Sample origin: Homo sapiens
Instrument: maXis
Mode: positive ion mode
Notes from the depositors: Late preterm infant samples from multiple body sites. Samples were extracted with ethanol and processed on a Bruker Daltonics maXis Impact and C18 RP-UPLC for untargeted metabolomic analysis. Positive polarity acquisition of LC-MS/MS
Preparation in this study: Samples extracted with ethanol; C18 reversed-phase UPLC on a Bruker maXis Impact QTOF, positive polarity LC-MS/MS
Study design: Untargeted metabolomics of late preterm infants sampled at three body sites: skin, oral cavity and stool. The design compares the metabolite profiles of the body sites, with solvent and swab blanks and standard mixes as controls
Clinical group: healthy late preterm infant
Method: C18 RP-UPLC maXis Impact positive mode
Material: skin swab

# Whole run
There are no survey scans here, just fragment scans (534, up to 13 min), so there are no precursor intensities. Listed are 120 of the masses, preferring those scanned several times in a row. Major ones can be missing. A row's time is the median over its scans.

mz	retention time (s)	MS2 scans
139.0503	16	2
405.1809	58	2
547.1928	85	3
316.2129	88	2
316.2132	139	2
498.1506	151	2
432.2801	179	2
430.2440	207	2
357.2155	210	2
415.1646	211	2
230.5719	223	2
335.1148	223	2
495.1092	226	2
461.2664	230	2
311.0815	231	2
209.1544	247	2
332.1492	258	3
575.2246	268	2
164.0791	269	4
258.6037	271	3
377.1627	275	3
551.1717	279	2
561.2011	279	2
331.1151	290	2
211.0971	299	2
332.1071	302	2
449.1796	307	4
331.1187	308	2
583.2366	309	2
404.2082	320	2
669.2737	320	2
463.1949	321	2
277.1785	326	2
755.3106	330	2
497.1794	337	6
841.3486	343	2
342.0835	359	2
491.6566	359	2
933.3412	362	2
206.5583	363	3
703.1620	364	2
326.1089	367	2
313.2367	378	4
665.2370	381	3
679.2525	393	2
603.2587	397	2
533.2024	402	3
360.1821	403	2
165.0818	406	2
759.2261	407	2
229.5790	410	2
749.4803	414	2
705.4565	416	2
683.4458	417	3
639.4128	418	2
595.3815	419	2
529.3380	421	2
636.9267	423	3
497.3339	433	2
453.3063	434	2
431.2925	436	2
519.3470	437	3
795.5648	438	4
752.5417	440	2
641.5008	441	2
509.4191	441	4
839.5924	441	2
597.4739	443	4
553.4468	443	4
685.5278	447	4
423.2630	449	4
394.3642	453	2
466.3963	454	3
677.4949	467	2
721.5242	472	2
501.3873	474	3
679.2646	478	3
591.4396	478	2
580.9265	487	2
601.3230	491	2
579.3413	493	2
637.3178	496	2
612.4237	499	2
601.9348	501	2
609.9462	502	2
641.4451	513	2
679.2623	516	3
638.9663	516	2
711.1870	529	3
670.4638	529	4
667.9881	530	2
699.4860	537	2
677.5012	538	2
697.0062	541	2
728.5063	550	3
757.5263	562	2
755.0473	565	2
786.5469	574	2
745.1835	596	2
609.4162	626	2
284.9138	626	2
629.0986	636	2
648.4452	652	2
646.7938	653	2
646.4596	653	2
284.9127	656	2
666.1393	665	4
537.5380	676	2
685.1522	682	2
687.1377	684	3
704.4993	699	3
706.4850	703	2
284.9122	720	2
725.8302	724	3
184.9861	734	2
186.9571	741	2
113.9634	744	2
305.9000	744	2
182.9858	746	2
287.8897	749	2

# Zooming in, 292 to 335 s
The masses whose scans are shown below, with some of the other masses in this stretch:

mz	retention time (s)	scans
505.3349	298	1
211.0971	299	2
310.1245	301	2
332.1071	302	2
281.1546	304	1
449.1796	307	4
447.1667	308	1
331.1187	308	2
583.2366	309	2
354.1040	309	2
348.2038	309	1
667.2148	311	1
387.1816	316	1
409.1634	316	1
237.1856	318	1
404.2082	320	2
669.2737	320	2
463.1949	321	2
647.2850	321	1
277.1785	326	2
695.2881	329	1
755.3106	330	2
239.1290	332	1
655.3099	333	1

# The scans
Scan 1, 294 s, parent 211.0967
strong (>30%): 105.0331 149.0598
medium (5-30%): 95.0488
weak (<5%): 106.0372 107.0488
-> [M+H]+ of C11H14O4, probably 2-(2-Hydroxyethoxy)ethyl benzoate, O=C(OCCOCCO)c1ccccc1.
Structure candidates for C11H14O4 [M+H]+, most likely first:
  2-(2-Hydroxyethoxy)ethyl benzoate, O=C(OCCOCCO)c1ccccc1 0.75
  something else 0.25
Annotated peaks:
  95.0488 C6H7O+ (C5H8O3 lost)
  105.0331 C7H5O+ benzoyl
  107.0488 C7H7O+ (C4H8O3 lost)
  149.0598 C9H9O2+ (C2H6O2 lost)

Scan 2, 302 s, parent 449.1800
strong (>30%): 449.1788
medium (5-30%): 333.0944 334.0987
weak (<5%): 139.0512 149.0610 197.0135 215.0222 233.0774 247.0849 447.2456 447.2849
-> Best ion formula, uncertain: C21H30NaO9+. A better scan would help confirm this.
Annotated peaks:
  149.0610 C9H9O2+
  233.0774 C11H14NaO4+
  333.0944 C15H18NaO7+ (C6H12O2 lost)
  449.1788 C21H30NaO9+ precursor

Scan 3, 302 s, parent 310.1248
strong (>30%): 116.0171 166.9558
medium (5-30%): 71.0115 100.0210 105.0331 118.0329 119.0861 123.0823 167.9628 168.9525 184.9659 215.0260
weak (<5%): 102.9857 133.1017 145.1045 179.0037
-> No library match. No formula scored well. Small ions: 123.0823 C8H11O+, 71.0115 C3H3O2+.

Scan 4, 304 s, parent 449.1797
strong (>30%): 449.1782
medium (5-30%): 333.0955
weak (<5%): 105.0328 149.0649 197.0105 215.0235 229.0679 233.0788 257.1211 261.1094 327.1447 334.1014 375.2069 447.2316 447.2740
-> Best ion formula, uncertain: C21H30NaO9+. A better scan would help confirm this.
Annotated peaks:
  197.0105 C8H5O6+
  257.1211 C9H21O8+ (C12H9NaO lost)
  261.1094 C13H18NaO4+ (C8H12O5 lost)
  333.0955 C15H18NaO7+ (C6H12O2 lost)
  449.1782 C21H30NaO9+ precursor

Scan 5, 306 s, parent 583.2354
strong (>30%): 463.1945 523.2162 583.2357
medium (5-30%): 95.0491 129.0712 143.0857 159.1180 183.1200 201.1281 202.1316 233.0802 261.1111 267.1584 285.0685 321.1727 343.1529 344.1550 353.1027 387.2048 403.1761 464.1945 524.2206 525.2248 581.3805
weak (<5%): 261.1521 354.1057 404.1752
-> Best ion formula, uncertain: C26H40NaO13+.
Annotated peaks:
  95.0491 C6H7O+
  129.0712 C10H9+
  143.0857 C11H11+
  159.1180 C12H15+
  201.1281 C14H17O+
  261.1521 C16H21O3+
  321.1727 C18H25O5+
  343.1529 C18H24NaO5+
  353.1027 C11H22NaO11+
  387.2048 C19H31O8+ (C7H9NaO5 lost)
  403.1761 C20H28NaO7+ (C6H12O6 lost)
  523.2162 C24H36NaO11+ (C2H4O2 lost)
  583.2357 C26H40NaO13+ precursor

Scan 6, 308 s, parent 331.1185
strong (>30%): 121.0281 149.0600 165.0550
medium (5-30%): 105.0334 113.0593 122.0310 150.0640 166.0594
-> Ion C18H19O6+, likely [M+H]+ of C18H18O6; structure open. A better scan would help confirm this.
Structure candidates for C18H18O6 [M+H]+, most likely first:
  O=C(OCCOCCOC(=O)c1ccc(O)cc1)c1ccccc1 (in silico) 0.15
  O=C(OCCOCCOC(=O)c1ccccc1O)c1ccccc1 (in silico) 0.06
  something else 0.79
Annotated peaks:
  105.0334 C7H5O+
  113.0593 C6H9O2+
  121.0281 C7H5O2+
  149.0600 C9H9O2+ (C9H10O4 lost)
  165.0550 C9H9O3+ (C9H10O3 lost)

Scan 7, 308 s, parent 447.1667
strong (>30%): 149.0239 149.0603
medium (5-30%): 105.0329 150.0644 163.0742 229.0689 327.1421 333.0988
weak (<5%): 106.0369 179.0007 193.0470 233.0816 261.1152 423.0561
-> Best ion formula, uncertain: C23H27O9+.
Structure candidates for C23H26O9 [M+H]+, most likely first:
  O=C(OCCOCCOCCOCCOC(=O)c1ccccc1C(=O)O)c1ccccc1 (in silico) 0.15
  something else 0.85
Annotated peaks:
  105.0329 C7H5O+
  149.0239 C8H5O3+
  149.0603 C9H9O2+
  163.0742 C10H11O2+
  229.0689 C10H13O6+
  233.0816 C13H13O4+
  327.1421 C16H23O7+ (C7H4O2 lost)
  333.0988 C17H17O7+ (C6H10O2 lost)

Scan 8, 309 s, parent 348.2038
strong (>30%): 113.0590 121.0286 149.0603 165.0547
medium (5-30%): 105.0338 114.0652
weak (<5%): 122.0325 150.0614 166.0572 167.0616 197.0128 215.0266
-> [M+NH4]+ of C16H26O7, probably Tetraethylene glycol dimethacrylate, C=C(C)C(=O)OCCOCCOCCOCCOC(=O)C(=C)C.
Structure candidates for C16H26O7 [M+NH4]+, most likely first:
  Tetraethylene glycol dimethacrylate, C=C(C)C(=O)OCCOCCOCCOCCOC(=O)C(=C)C 0.76
  something else 0.24
Annotated peaks:
  105.0338 C7H5O+
  113.0590 C6H9O2+
  121.0286 C7H5O2+
  149.0603 C9H9O2+
  165.0547 C9H9O3+

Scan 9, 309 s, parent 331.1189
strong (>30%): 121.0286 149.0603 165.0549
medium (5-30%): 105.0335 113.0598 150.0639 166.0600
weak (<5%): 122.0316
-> Ion C18H19O6+, likely [M+H]+ of C18H18O6; structure open. Likely class: Benzene and substituted derivatives. A better scan would help confirm this.
Structure candidates for C18H18O6 [M+H]+, most likely first:
  O=C(OCCOCCOC(=O)c1ccc(O)cc1)c1ccccc1 (in silico) 0.15
  O=C(OCCOCCOC(=O)c1ccccc1O)c1ccccc1 (in silico) 0.06
  something else 0.79
Annotated peaks:
  105.0335 C7H5O+
  113.0598 C6H9O2+
  121.0286 C7H5O2+
  149.0603 C9H9O2+ (C9H10O4 lost)
  165.0549 C9H9O3+ (C9H10O3 lost)

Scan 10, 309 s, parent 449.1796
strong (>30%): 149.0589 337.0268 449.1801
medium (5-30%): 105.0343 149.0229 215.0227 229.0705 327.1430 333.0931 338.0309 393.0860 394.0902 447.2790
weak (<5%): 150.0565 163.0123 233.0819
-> Best ion formula, uncertain: C21H30NaO9+. A better scan would help confirm this.
Annotated peaks:
  105.0343 C7H5O+
  233.0819 C13H13O4+
  333.0931 C15H18NaO7+ (C6H12O2 lost)
  449.1801 C21H30NaO9+ precursor

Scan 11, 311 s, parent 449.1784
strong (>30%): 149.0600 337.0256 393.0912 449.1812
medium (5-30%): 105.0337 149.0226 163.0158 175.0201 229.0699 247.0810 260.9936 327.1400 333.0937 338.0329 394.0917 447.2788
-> Best ion formula, uncertain: C21H30NaO9+. A better scan would help confirm this.

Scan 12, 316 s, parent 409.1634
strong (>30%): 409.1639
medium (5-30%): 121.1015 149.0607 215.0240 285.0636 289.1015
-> Best ion formula, uncertain: C22H26NaO6+. A better scan would help confirm this.
Structure candidates for C22H26O6 [M+Na]+, most likely first:
  Cc1cccc(C2OC3COC(c4cccc(C)c4)OC3C(C(O)CO)O2)c1 0.12
  something else 0.88
Annotated peaks:
  121.1015 C9H13+
  149.0607 C9H9O2+
  409.1639 C22H26NaO6+ precursor

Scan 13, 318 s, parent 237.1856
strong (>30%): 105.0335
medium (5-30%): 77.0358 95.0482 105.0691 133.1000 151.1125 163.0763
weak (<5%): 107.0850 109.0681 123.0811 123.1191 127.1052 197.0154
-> Ion C15H25O2+, likely [M+H]+ of C15H24O2; structure open. A better scan would help confirm this.
Annotated peaks:
  95.0482 C6H7O+ (C9H18O lost)
  105.0335 C7H5O+
  105.0691 C8H9+ (C7H16O2 lost)
  133.1000 C10H13+ (C5H12O2 lost)
  151.1125 C10H15O+ (C5H10O lost)

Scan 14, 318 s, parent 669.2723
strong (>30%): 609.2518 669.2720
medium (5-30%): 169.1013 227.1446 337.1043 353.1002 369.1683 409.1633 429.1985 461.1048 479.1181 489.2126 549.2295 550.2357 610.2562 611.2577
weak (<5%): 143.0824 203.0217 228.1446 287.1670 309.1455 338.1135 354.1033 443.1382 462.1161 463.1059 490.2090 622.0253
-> Best ion formula, uncertain: C30H46NaO15+.
Annotated peaks:
  169.1013 C13H13+
  227.1446 C16H19O+
  287.1670 C18H23O3+
  369.1683 C20H26NaO5+
  429.1985 C17H33O12+
  479.1181 C20H24NaO12+ (C10H22O3 lost)
  489.2126 C24H34NaO9+ (C6H12O6 lost)
  609.2518 C28H42NaO13+ (C2H4O2 lost)
  669.2720 C30H46NaO15+ precursor

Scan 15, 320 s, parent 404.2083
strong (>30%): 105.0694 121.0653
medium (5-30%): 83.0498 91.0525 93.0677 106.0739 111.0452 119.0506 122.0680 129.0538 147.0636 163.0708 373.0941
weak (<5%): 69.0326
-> Composition C22H30NO6+; not identified further.
Annotated peaks:
  69.0326 C4H5O+
  83.0498 C5H7O+
  91.0525 C7H7+
  105.0694 C8H9+
  111.0452 C6H7O2+
  119.0506 C8H7O+
  121.0653 C8H9O+
  129.0538 C6H9O3+
  147.0636 C6H11O4+

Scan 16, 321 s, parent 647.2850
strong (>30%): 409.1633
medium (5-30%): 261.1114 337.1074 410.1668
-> Best ion formula, uncertain: C30H47O15+. Another ion of the same compound would help confirm this. Some main peaks are unassigned, so the spectrum may be mixed.

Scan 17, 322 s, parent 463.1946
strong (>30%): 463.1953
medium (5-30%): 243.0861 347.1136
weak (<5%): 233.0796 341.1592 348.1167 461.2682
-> Best ion formula, uncertain: C22H32NaO9+.
Annotated peaks:
  347.1136 C16H20NaO7+ (C6H12O2 lost)
  463.1953 C22H32NaO9+ precursor

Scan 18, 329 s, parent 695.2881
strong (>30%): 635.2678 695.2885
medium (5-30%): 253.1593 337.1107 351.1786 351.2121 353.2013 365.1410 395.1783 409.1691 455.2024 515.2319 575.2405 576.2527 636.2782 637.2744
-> Ion C32H48NaO15+, likely [M+Na]+ of C32H48O15; structure open. A better scan would help confirm this.
Annotated peaks:
  455.2024 C24H32NaO7+
  635.2678 C30H44NaO13+ (C2H4O2 lost)
  695.2885 C32H48NaO15+ precursor

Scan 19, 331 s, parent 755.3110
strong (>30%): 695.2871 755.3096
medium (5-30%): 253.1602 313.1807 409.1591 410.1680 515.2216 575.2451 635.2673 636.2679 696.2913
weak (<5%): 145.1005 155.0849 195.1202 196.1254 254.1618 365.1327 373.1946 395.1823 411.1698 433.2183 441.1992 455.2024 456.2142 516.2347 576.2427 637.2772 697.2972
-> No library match. No formula scored well. Precursor loses C2H4O2 to 695.2871, C6H12O6 to 575.2451.

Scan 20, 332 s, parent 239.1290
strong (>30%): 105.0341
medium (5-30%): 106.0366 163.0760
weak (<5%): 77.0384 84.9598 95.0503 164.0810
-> Ion C13H19O4+, likely [M+H]+ of C13H18O4; structure open.
Structure candidates for C13H18O4 [M+H]+, most likely first:
  1-(2-hydroxypropoxy)propan-2-yl benzoate, CC(O)COCC(C)OC(=O)c1ccccc1 0.08
  2-(2-hydroxypropoxy)propyl benzoate, CC(O)COC(C)COC(=O)c1ccccc1 0.06
  3-(3-hydroxypropoxy)propyl benzoate, O=C(OCCCOCCCO)c1ccccc1 0.06
  1-(1-hydroxypropan-2-yloxy)propan-2-yl benzoate, CC(CO)OCC(C)OC(=O)c1ccccc1 0.03
  2-(1-hydroxypropan-2-yloxy)propyl benzoate, CC(CO)OC(C)COC(=O)c1ccccc1 0.03
  something else 0.74
Annotated peaks:
  95.0503 C6H7O+ (C7H12O3 lost)
  105.0341 C7H5O+ (C6H14O3 lost)
  163.0760 C10H11O2+ (C3H8O2 lost)

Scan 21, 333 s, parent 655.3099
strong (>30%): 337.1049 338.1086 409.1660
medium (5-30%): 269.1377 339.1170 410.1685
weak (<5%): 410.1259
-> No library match. Tentative formulas, best first: C36H47O11+, score 0.22.

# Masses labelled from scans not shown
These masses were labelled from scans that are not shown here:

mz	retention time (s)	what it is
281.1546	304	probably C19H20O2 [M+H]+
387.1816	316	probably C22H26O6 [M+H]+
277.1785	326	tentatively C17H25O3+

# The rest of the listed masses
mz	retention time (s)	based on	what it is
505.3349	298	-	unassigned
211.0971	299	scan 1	likely 2-(2-Hydroxyethoxy)ethyl benzoate, C11H14O4 [M+H]+, usually a lab contaminant
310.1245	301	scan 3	unassigned
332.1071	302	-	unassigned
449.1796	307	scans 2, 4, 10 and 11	tentatively C21H30NaO9+
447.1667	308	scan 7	tentatively C23H27O9+
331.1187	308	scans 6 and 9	probably C18H18O6 [M+H]+
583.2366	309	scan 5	tentatively C26H40NaO13+
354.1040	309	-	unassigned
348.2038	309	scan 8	likely Tetraethylene glycol dimethacrylate, C16H26O7 [M+NH4]+, usually a lab contaminant
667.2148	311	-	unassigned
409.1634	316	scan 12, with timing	probably [M+Na]+ of the molecule that gives 387.1816 (C22H26O6)
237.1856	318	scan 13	probably C15H24O2 [M+H]+
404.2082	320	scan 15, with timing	probably [M+NH4]+ of the molecule that gives 387.1816 (C22H26O6)
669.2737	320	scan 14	tentatively C30H46NaO15+
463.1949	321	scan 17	tentatively C22H32NaO9+
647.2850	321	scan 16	tentatively C30H47O15+ (the spectrum may be mixed)
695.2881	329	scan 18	probably C32H48O15 [M+Na]+
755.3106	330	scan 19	unassigned
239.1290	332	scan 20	probably C13H18O4 [M+H]+
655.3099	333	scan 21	unassigned

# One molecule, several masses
- At 316 s, 3 masses probably come from one molecule, C22H26O6: 387.1816 [M+H]+, 409.1634 [M+Na]+ and 404.2082 [M+NH4]+.